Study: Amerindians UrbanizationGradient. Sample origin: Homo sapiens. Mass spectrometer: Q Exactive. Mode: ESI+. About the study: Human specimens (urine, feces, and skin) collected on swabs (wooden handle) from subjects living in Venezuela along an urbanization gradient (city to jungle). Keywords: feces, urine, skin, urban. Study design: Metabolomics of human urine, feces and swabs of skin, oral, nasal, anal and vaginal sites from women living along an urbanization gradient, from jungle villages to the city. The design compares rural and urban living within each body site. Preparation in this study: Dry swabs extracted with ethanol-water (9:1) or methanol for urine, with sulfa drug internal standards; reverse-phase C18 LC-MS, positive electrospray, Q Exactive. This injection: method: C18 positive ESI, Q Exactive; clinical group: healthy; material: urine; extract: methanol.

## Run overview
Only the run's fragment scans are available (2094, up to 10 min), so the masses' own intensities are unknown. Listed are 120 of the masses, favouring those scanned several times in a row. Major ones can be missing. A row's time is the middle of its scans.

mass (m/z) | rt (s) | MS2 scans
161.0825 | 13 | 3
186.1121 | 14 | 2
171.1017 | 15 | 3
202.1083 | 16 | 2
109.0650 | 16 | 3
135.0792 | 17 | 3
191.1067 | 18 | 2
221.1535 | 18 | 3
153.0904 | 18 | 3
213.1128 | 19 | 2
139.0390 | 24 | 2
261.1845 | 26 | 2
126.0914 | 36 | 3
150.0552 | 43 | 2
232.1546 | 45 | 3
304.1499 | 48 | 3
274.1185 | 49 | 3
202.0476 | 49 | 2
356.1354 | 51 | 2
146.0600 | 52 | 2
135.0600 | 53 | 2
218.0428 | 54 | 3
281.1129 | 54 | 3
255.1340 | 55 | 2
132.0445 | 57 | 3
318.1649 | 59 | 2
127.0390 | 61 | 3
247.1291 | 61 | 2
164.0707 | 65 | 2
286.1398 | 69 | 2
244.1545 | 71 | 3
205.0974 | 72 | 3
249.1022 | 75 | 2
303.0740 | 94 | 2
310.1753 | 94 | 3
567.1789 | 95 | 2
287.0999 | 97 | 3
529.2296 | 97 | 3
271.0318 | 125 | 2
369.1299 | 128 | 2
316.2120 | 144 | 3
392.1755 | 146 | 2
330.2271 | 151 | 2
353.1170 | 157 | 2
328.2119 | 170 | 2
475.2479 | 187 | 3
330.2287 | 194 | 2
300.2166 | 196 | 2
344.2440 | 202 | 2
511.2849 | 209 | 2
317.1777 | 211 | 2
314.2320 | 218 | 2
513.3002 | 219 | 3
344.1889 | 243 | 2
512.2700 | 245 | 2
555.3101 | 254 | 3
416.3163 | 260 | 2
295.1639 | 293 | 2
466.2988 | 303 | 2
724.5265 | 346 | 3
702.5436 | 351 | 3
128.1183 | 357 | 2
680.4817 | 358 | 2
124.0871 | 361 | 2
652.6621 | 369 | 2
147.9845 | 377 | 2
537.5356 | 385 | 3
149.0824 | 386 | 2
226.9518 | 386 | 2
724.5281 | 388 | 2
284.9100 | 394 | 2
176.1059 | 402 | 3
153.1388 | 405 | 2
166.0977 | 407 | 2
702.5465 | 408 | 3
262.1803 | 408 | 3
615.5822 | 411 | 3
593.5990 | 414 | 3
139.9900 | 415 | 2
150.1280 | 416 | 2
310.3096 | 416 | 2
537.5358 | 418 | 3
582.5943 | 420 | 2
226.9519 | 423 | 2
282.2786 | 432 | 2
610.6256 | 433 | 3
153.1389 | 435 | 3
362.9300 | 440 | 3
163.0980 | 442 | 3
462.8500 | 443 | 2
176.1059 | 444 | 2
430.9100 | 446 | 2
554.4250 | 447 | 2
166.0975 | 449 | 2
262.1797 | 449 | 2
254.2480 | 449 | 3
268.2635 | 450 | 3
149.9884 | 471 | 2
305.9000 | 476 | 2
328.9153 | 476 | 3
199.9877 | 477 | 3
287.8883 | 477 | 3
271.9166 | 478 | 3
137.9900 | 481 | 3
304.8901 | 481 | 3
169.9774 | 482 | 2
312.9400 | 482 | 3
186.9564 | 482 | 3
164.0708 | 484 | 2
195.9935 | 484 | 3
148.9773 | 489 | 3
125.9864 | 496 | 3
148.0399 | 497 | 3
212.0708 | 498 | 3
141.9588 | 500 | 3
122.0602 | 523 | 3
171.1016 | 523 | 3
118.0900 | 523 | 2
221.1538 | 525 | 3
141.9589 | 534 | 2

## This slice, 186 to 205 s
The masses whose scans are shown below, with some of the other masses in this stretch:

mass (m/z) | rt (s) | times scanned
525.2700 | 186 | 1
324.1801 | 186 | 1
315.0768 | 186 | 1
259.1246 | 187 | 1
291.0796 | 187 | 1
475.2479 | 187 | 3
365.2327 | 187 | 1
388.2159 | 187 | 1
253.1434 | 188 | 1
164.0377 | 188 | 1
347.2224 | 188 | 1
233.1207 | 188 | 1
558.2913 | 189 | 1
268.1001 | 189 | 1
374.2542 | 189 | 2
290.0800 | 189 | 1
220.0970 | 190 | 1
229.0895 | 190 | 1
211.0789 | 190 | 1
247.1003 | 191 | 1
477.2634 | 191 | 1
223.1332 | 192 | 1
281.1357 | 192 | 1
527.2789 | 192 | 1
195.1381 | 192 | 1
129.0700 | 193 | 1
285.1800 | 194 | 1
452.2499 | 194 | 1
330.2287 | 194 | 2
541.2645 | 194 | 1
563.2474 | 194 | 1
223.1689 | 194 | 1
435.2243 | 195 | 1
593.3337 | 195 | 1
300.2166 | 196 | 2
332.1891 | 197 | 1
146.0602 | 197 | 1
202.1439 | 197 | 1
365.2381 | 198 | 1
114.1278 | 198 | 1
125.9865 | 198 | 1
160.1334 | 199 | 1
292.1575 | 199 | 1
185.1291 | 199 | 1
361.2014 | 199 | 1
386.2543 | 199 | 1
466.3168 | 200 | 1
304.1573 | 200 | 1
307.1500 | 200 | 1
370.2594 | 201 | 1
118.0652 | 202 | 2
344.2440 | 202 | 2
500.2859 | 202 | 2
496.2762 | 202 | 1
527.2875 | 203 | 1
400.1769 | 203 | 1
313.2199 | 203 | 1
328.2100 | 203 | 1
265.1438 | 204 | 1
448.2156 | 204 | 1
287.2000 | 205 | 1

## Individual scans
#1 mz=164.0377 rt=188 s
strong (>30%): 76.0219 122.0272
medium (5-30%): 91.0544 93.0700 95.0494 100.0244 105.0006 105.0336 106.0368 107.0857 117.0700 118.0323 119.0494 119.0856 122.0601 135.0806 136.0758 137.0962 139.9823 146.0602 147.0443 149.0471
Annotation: Tentatively N-acetyl-l-cysteine, CC(=O)NC(CS)C(=O)O or a related isomer (C5H9NO3S, [M+H]+). (p = 0.68).
Structure candidates for C5H9NO3S [M+H]+, most likely first: N-acetyl-l-cysteine, CC(=O)NC(CS)C(=O)O: 0.29; other: 0.71
Peaks: 76.0219 = C2H6NS+ loss of C3H4O3; 105.0006 = C3H5O2S+ loss of C2H5NO; 118.0323 = C4H8NOS+ loss of CH2O2; 122.0272 = C3H8NO2S+ loss of C2H2O

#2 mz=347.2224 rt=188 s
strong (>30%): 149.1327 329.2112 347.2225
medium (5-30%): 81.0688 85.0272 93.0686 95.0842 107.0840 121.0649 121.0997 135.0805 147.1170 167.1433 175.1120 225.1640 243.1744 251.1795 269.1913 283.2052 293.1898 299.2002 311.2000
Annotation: Likely formula C21H30O4 ([M+H]+, ion C21H31O4+). (p = 0.72).
Structure candidates, most likely first: Tetrahydrocortisone, CC12CCC(O)CC1CCC1C2C(=O)CC2(C)C1CCC2(O)C(=O)CO as [M+H-H2O]+: 0.19; CC12CCCC=C1CCC1C2C(=O)CC2(C)C1CCC2(O)C(=O)CO as [M+H]+: 0.09; 21-hydroxy-5beta-pregnane-3,11,20-trione, CC12CC(=O)C3C(CCC4CC(=O)CCC43C)C1CCC2C(=O)CO as [M+H]+: 0.06; other: 0.66
Peaks: 121.0649 = C8H9O+; 135.0805 = C9H11O+; 147.1170 = C11H15+; 149.1327 = C11H17+; 167.1433 = C11H19O+; 175.1120 = C12H15O+; 225.1640 = C17H21+; 243.1744 = C17H23O+; 251.1795 = C19H23+; 269.1913 = C19H25O+ loss of C2H6O3; 283.2052 = C20H27O+ loss of CH2O2 + H2O; 293.1898 = C21H25O+ loss of 3 H2O; 299.2002 = C20H27O2+ loss of CH4O2; 311.2000 = C21H27O2+ loss of 2 H2O; 329.2112 = C21H29O3+ loss of H2O; 347.2225 = precursor

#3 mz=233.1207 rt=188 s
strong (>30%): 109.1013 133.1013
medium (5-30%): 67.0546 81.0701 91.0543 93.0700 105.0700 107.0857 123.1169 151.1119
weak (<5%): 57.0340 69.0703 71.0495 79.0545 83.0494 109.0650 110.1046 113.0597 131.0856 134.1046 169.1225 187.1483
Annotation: Ranked ion formulas (unconfirmed): C11H21O3S+ 0.80. If C11H21O3S+: fragments: 151.1119 C10H15O+, 133.1013 C10H13+, 123.1169 C9H15+, 109.1013 C8H13+, 107.0857 C8H11+, 105.0700 C8H9+, 93.0700 C7H9+, 91.0543 C7H7+, 83.0494 C5H7O+, 81.0701 C6H9+, 69.0703 C5H9+, 67.0546 C5H7+.

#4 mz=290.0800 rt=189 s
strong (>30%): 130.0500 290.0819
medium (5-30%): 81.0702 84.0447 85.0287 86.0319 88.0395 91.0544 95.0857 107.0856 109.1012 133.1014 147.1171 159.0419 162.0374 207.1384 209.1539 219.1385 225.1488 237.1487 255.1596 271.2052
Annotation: By mass alone: 133.1014 C10H13+, 130.0500 C5H8NO3+, 109.1012 C8H13+, 107.0856 C8H11+, 95.0857 C7H11+, 91.0544 C7H7+, 88.0395 C3H6NO2+, 85.0287 C4H5O2+, 84.0447 C4H6NO+, 81.0702 C6H9+. Often a marker: 91.0544 (benzyl or tropylium), 84.0447 (glutamate or glutamine fragment); isomers are possible.

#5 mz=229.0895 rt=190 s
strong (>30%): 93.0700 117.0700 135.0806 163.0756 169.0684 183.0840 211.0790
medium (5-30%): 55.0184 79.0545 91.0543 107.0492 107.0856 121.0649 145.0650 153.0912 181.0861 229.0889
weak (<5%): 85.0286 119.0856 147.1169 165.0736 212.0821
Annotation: Composition C11H17O3S+; not identified further. (p = 1.00).
Peaks: 55.0184 = C3H3O+; 79.0545 = C6H7+; 85.0286 = C4H5O2+; 91.0543 = C7H7+; 93.0700 = C7H9+; 107.0492 = C7H7O+; 107.0856 = C8H11+; 117.0700 = C9H9+; 119.0856 = C9H11+; 121.0649 = C8H9O+; 135.0806 = C9H11O+ loss of C2H6O2S; 145.0650 = C10H9O+; 147.1169 = C11H15+ loss of H2O3S; 153.0912 = C9H13O2+ loss of C2H4OS; 163.0756 = C10H11O2+; 165.0736 = C10H13S+ loss of CH2O2 + H2O; 169.0684 = C9H13OS+ loss of C2H4O2; 181.0861 = C10H13O3+ loss of CH4S; 183.0840 = C10H15OS+ loss of CH2O2; 211.0790 = C11H15O2S+ loss of H2O; 229.0889 = precursor

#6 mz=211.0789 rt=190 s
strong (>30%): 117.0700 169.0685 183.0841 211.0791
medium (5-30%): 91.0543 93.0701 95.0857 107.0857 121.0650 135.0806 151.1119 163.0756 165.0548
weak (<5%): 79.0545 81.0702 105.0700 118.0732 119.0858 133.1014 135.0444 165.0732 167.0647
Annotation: Composition C11H15O2S+; not identified further. (p = 0.99).
Peaks: 79.0545 = C6H7+; 91.0543 = C7H7+; 93.0701 = C7H9+; 95.0857 = C7H11+; 107.0857 = C8H11+; 117.0700 = C9H9+ loss of C2H6O2S; 119.0858 = C9H11+ loss of C2H4O2S; 121.0650 = C8H9O+ loss of C3H6OS; 135.0806 = C9H11O+ loss of C2H4OS; 151.1119 = C10H15O+ loss of COS; 163.0756 = C10H11O2+ loss of CH4S; 165.0732 = C10H13S+ loss of CH2O2; 169.0685 = C9H13OS+ loss of C2H2O; 183.0841 = C10H15OS+ loss of CO; 211.0791 = precursor

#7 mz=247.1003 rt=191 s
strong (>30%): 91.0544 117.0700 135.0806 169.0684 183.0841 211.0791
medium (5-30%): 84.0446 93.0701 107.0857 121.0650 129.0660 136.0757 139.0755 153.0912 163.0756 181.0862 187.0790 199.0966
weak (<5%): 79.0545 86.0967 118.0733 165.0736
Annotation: Likely formula C11H18O4S ([M+H]+, ion C11H19O4S+). (p = 0.98).
Peaks: 79.0545 = C6H7+; 91.0544 = C7H7+; 93.0701 = C7H9+; 107.0857 = C8H11+; 117.0700 = C9H9+; 121.0650 = C8H9O+; 135.0806 = C9H11O+; 139.0755 = C8H11O2+; 153.0912 = C9H13O2+ loss of C2H6O2S; 163.0756 = C10H11O2+; 169.0684 = C9H13OS+ loss of C2H6O3; 181.0862 = C10H13O3+; 183.0841 = C10H15OS+ loss of CH2O2 + H2O; 187.0790 = C9H15O2S+ loss of C2H4O2; 199.0966 = C10H15O4+ loss of CH4S; 211.0791 = C11H15O2S+ loss of 2 H2O

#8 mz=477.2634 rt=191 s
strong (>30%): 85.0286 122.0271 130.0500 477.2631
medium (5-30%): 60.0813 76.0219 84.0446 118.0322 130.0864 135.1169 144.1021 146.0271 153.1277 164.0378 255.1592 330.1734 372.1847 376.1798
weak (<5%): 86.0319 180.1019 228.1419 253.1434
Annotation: Likely formula C22H40N2O7S ([M+H]+, ion C22H41N2O7S+). (p = 0.72).
Peaks: 60.0813 = C3H10N+; 76.0219 = C2H6NS+; 84.0446 = C4H6NO+; 85.0286 = C4H5O2+; 118.0322 = C4H8NOS+; 122.0271 = C3H8NO2S+; 130.0500 = C5H8NO3+; 130.0864 = C6H12NO2+; 135.1169 = C10H15+; 144.1021 = C7H14NO2+; 146.0271 = C5H8NO2S+; 153.1277 = C10H17O+; 164.0378 = C5H10NO3S+; 180.1019 = C10H14NO2+; 255.1592 = C14H23O4+; 330.1734 = C16H28NO4S+; 372.1847 = C18H30NO5S+; 376.1798 = C17H30NO6S+; 477.2631 = precursor

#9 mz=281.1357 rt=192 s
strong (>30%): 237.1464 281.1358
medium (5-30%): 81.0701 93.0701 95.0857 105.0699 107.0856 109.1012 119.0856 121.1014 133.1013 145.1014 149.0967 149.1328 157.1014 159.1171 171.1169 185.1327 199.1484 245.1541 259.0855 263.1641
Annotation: Likely formula C13H22O5 ([M+Na]+, ion C13H22NaO5+). (p = 0.90).
Peaks: 81.0701 = C6H9+; 93.0701 = C7H9+; 95.0857 = C7H11+; 105.0699 = C8H9+; 107.0856 = C8H11+; 109.1012 = C8H13+; 119.0856 = C9H11+; 121.1014 = C9H13+; 133.1013 = C10H13+; 145.1014 = C11H13+; 149.0967 = C10H13O+; 149.1328 = C11H17+; 157.1014 = C12H13+; 159.1171 = C12H15+; 237.1464 = C12H22NaO3+ loss of CO2; 281.1358 = precursor

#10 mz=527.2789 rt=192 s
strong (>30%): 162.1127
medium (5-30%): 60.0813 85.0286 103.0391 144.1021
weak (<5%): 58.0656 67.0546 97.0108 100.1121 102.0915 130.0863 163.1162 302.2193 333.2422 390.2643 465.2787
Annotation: Ranked ion formulas (unconfirmed): C26H43N2O7S+ 0.51. If C26H43N2O7S+: assigned product ions: 333.2422 C21H33O3+, 162.1127 C7H16NO3+, 144.1021 C7H14NO2+, 130.0863 C6H12NO2+, 103.0391 C4H7O3+, 85.0286 C4H5O2+, 60.0813 C3H10N+.

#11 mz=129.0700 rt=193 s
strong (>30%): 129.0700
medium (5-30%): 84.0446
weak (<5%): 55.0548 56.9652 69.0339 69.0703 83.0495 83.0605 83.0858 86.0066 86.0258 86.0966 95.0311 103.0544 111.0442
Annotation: Best ion formula, uncertain: C10H9+.

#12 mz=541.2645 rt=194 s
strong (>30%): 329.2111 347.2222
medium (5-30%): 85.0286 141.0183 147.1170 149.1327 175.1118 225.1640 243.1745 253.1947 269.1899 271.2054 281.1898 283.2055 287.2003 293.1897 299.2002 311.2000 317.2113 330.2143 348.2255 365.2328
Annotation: Tentatively CC12CCC(OC3OC(C(=O)O)C(O)C(O)C3O)CC1CCC1C2C(=O)CC2(C)C1CCC2(O)C(=O)CO or a related isomer (C27H40O11, [M+H]+). (p = 0.52).
Structure candidates for C27H40O11 [M+H]+, most likely first: CC12CCC(OC3OC(C(=O)O)C(O)C(O)C3O)CC1CCC1C2C(=O)CC2(C)C1CCC2(O)C(=O)CO: 0.33; CC12CCC(O)CC1CCC1C2C(=O)CC2(C)C1CCC2(O)C(=O)COC1OC(C(=O)O)C(O)C(O)C1O: 0.23; other: 0.44
Peaks: 85.0286 = C4H5O2+; 141.0183 = C6H5O4+; 147.1170 = C11H15+; 149.1327 = C11H17+; 175.1118 = C12H15O+; 225.1640 = C17H21+; 243.1745 = C17H23O+; 253.1947 = C19H25+; 269.1899 = C19H25O+; 271.2054 = C19H27O+; 281.1898 = C20H25O+; 283.2055 = C20H27O+; 287.2003 = C19H27O2+; 293.1897 = C21H25O+; 299.2002 = C20H27O2+; 311.2000 = C21H27O2+; 317.2113 = C20H29O3+; 329.2111 = C21H29O3+; 347.2222 = C21H31O4+; 365.2328 = C21H33O5+

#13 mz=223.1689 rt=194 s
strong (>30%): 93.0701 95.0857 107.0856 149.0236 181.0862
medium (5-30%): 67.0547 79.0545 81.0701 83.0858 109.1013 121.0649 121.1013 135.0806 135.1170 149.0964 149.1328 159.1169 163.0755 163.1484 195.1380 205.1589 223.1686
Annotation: Composition C14H23O2+; not identified further. (p = 0.97).
Peaks: 67.0547 = C5H7+; 79.0545 = C6H7+; 81.0701 = C6H9+; 83.0858 = C6H11+; 93.0701 = C7H9+; 95.0857 = C7H11+; 107.0856 = C8H11+; 109.1013 = C8H13+; 121.0649 = C8H9O+; 121.1013 = C9H13+; 135.0806 = C9H11O+ loss of C5H12O; 135.1170 = C10H15+ loss of C4H8O2; 149.0964 = C10H13O+ loss of C4H10O; 149.1328 = C11H17+ loss of C3H6O2; 159.1169 = C12H15+; 163.1484 = C12H19+ loss of C2H4O2; 195.1380 = C12H19O2+ loss of C2H4; 205.1589 = C14H21O+ loss of H2O; 223.1686 = precursor

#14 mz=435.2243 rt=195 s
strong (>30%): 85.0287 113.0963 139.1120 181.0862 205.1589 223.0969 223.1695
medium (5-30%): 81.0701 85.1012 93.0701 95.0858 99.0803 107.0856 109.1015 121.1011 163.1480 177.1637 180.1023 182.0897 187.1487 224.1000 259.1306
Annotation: Best ion formula, uncertain: C20H35O10+. (p = 0.84).
Peaks: 81.0701 = C6H9+; 85.0287 = C4H5O2+; 85.1012 = C6H13+; 93.0701 = C7H9+; 95.0858 = C7H11+; 99.0803 = C6H11O+; 107.0856 = C8H11+; 109.1015 = C8H13+; 113.0963 = C7H13O+; 121.1011 = C9H13+; 139.1120 = C9H15O+; 163.1480 = C12H19+; 177.1637 = C13H21+; 181.0862 = C10H13O3+; 187.1487 = C14H19+; 205.1589 = C14H21O+; 223.0969 = C12H15O4+; 223.1695 = C14H23O2+

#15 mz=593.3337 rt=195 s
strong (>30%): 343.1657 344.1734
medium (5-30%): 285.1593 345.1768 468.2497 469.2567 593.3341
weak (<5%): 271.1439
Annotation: Likely formula C33H44N4O6 ([M+H]+, ion C33H45N4O6+). (p = 0.74). Likely class: Tetrapyrroles and derivatives.
Structure candidates for C33H44N4O6 [M+H]+, most likely first: CCC1=C(C)C(Cc2[nH]c(C=C3N=C(CC4NC(=O)C(C)C4CC)C(C)=C3CCC(=O)O)c(CCC(=O)O)c2C)NC1=O (in silico): 0.16; other: 0.84
Peaks: 285.1593 = C17H21N2O2+; 343.1657 = C19H23N2O4+; 344.1734 = C19H24N2O4+•; 468.2497 = C26H34N3O5+; 593.3341 = precursor

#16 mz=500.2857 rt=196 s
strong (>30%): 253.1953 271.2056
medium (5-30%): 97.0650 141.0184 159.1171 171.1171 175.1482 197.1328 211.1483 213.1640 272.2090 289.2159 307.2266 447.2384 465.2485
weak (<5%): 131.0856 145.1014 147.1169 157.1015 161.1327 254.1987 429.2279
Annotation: Tentatively 11-beta-hydroxyandrosterone-3-glucuronide, CC12CC(O)C3C(CCC4CC(OC5OC(C(=O)O)C(O)C(O)C5O)CCC43C)C1CCC2=O or a related isomer (C25H38O9, [M+NH4]+). (p = 0.51).
Structure candidates for C25H38O9 [M+NH4]+, most likely first: 11-beta-hydroxyandrosterone-3-glucuronide, CC12CC(O)C3C(CCC4CC(OC5OC(C(=O)O)C(O)C(O)C5O)CCC43C)C1CCC2=O: 0.41; CC12CCC3C(CCC4CC(OC5OC(C(=O)O)C(O)C(O)C5O)CC(O)C43C)C1CCC2=O: 0.07; other: 0.52
Peaks: 97.0650 = C6H9O+; 131.0856 = C10H11+; 141.0184 = C6H5O4+; 145.1014 = C11H13+; 159.1171 = C12H15+; 161.1327 = C12H17+; 171.1171 = C13H15+; 175.1482 = C13H19+; 197.1328 = C15H17+; 211.1483 = C16H19+; 213.1640 = C16H21+; 253.1953 = C19H25+; 271.2056 = C19H27O+; 289.2159 = C19H29O2+; 307.2266 = C19H31O3+; 429.2279 = C25H33O6+; 447.2384 = C25H35O7+ loss of 2 H2O + NH3; 465.2485 = C25H37O8+ loss of H2O + NH3

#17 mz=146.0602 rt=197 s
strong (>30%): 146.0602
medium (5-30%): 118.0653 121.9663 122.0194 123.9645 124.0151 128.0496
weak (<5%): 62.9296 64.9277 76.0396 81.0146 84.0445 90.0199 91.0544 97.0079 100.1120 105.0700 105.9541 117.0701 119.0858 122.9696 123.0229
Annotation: Best ion formula, uncertain: C9H8NO+. Possibly formed in the source.

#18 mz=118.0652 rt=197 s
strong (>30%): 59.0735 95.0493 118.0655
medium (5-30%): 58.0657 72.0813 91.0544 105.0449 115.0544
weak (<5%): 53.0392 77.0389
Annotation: Composition C8H8N+; not identified further.

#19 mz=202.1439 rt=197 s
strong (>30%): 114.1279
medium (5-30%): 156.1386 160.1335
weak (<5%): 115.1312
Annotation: Likely N-Acetylaminooctanoic acid, CCCCCCC(NC(C)=O)C(=O)O (C10H19NO3, [M+H]+). (p = 0.73).
Structure candidates for C10H19NO3 [M+H]+, most likely first: N-Acetylaminooctanoic acid, CCCCCCC(NC(C)=O)C(=O)O: 0.73; other: 0.27
Peaks: 114.1279 = C7H16N+ loss of C3H4O3; 156.1386 = C9H18NO+ loss of CH2O2; 160.1335 = C8H18NO2+ loss of C2H2O

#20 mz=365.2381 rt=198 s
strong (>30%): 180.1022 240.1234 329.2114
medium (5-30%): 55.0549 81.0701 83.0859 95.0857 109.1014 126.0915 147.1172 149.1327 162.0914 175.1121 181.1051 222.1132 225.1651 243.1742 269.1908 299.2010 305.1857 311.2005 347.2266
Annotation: Neutral losses: H2O to 347.2266. By mass alone: 149.1327 C11H17+, 147.1172 C11H15+, 126.0915 C7H12NO+, 109.1014 C8H13+, 95.0857 C7H11+, 83.0859 C6H11+, 81.0701 C6H9+, 55.0549 C4H7+.

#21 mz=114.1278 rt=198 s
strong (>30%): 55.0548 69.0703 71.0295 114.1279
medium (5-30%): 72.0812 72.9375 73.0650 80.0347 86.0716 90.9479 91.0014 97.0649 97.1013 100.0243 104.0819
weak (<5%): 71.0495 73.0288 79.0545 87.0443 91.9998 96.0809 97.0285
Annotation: Composition C7H16N+; not identified further.

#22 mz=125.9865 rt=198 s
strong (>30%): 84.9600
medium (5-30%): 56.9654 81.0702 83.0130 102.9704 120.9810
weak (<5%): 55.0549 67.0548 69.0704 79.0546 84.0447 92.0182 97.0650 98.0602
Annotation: Likely calcium adduct ion: CaC3H4NO2+. (p = 0.65)

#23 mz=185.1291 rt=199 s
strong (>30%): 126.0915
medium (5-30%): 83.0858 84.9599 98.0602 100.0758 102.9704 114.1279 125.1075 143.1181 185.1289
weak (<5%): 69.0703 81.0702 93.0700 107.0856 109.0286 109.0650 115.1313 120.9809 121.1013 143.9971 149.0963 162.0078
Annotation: Likely formula C9H16N2O2 ([M+H]+, ion C9H17N2O2+). (p = 0.80).
Structure candidates for C9H16N2O2 [M+H]+, most likely first: N-[3-(2-oxopyrrolidin-1-yl)propyl]acetamide, CC(=O)NCCCN1CCCC1=O: 0.20; other: 0.80
Peaks: 83.0858 = C6H11+; 98.0602 = C5H8NO+ loss of C4H9NO; 100.0758 = C5H10NO+ loss of C4H7NO; 114.1279 = C7H16N+ loss of C2HNO2; 125.1075 = C7H13N2+ loss of C2H4O2; 126.0915 = C7H12NO+ loss of C2H5NO; 143.1181 = C7H15N2O+ loss of C2H2O; 185.1289 = precursor

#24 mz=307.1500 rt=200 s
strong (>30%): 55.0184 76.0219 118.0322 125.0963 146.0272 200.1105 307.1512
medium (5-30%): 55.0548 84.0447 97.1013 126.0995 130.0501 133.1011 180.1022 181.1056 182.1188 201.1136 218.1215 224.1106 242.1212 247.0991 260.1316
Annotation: By mass alone: 133.1011 C10H13+, 130.0501 C5H8NO3+, 125.0963 C8H13O+, 97.1013 C7H13+, 84.0447 C4H6NO+, 55.0548 C4H7+, 55.0184 C3H3O+.

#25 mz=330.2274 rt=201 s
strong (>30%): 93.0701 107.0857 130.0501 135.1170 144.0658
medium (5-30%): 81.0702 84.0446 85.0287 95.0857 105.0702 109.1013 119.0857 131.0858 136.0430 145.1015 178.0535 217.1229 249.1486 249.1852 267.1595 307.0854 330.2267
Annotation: Best ion formula, uncertain: C17H32NO5+. (p = 0.86).
Peaks: 81.0702 = C6H9+; 85.0287 = C4H5O2+; 93.0701 = C7H9+; 95.0857 = C7H11+; 105.0702 = C8H9+; 107.0857 = C8H11+; 109.1013 = C8H13+; 119.0857 = C9H11+; 131.0858 = C10H11+; 135.1170 = C10H15+; 145.1015 = C11H13+; 217.1229 = C14H17O2+; 249.1486 = C15H21O3+; 249.1852 = C16H25O2+; 267.1595 = C15H23O4+; 330.2267 = precursor

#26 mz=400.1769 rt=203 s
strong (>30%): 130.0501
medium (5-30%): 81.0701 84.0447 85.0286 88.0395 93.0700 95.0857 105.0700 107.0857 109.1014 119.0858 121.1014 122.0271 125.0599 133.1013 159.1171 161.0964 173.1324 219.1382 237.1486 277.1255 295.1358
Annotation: By mass alone: 173.1324 C13H17+, 159.1171 C12H15+, 133.1013 C10H13+, 130.0501 C5H8NO3+, 125.0599 C7H9O2+, 121.1014 C9H13+, 119.0858 C9H11+, 109.1014 C8H13+, 107.0857 C8H11+, 105.0700 C8H9+, 95.0857 C7H11+, 93.0700 C7H9+, 88.0395 C3H6NO2+, 85.0286 C4H5O2+, 84.0447 C4H6NO+, 81.0701 C6H9+. Often a marker: 84.0447 (glutamate or glutamine fragment); isomers are possible. Ranked ion formulas (unconfirmed): C17H31NNaO6S+ 0.15.

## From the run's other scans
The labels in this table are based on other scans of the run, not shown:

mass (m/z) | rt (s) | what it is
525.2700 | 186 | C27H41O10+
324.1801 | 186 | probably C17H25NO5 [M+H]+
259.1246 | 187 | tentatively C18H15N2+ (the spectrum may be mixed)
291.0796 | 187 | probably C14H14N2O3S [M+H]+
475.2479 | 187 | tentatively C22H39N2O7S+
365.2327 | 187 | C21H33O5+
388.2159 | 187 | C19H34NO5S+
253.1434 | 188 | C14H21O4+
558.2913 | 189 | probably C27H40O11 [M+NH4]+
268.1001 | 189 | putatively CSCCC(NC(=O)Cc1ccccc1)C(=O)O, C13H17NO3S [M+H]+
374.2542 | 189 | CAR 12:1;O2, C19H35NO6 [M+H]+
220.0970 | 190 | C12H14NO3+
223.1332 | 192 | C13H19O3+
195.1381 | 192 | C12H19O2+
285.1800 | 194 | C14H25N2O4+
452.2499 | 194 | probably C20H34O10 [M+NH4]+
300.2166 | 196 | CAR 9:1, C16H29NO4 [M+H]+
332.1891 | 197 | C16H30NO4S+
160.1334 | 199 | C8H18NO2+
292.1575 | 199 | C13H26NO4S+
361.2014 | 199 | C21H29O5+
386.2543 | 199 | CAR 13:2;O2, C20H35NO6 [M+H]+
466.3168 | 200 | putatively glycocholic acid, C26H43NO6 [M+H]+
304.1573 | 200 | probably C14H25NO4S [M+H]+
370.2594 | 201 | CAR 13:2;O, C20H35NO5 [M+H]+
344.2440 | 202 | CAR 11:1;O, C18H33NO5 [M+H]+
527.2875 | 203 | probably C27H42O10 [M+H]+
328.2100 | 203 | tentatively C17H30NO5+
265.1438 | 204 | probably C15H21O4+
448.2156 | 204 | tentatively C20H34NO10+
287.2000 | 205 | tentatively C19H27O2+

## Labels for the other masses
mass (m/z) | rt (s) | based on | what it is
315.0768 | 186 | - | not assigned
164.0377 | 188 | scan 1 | tentatively N-acetyl-l-cysteine or an isomer, C5H9NO3S [M+H]+
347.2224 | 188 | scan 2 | probably C21H30O4 [M+H]+
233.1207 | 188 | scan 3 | not assigned
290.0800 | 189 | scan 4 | not assigned
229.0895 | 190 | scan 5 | C11H17O3S+
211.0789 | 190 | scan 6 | C11H15O2S+
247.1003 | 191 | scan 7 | probably C11H18O4S [M+H]+
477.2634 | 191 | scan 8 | probably C22H40N2O7S [M+H]+
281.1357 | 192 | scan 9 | probably C13H22O5 [M+Na]+
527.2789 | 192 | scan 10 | not assigned
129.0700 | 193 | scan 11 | tentatively C10H9+
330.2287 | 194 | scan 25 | tentatively C17H32NO5+
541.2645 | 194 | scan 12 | tentatively CC12CCC(OC3OC(C(=O)O)C(O)C(O)C3O)CC1CCC1C2C(=O)CC2(C)C1CCC2(O)C(=O)CO or an isomer, C27H40O11 [M+H]+
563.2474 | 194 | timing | probably [M+Na]+ of the molecule that gives 541.2645 (C27H40O11)
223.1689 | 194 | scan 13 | C14H23O2+
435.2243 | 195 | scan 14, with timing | probably [M+H]+ of the molecule that gives 452.2499 (C20H34O10)
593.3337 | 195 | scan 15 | probably C33H44N4O6 [M+H]+
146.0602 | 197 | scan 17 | tentatively C9H8NO+
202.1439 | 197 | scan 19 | likely N-Acetylaminooctanoic acid, C10H19NO3 [M+H]+
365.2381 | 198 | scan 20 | not assigned
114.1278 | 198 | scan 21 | probably C7H16N+
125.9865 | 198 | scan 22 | probably a calcium adduct ion
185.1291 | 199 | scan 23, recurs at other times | probably C9H16N2O2 [M+H]+ (perhaps background, or a peak's tail)
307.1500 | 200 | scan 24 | not assigned
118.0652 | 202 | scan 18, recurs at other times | probably C8H8N+ (perhaps background, or a peak's tail)
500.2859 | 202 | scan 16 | tentatively 11-beta-hydroxyandrosterone-3-glucuronide or an isomer, C25H38O9 [M+NH4]+
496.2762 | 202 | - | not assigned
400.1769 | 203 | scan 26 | not assigned
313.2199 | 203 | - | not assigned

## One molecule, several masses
- At 194 s, 2 masses probably come from one molecule, C20H34O10: 452.2499 [M+NH4]+ and 435.2243 [M+H]+.
- At 194 s, 2 masses probably come from one molecule, tentatively CC12CCC(OC3OC(C(=O)O)C(O)C(O)C3O)CC1CCC1C2C(=O)CC2(C)C1CCC2(O)C(=O)CO or an isomer (C27H40O11): 541.2645 [M+H]+ and 563.2474 [M+Na]+.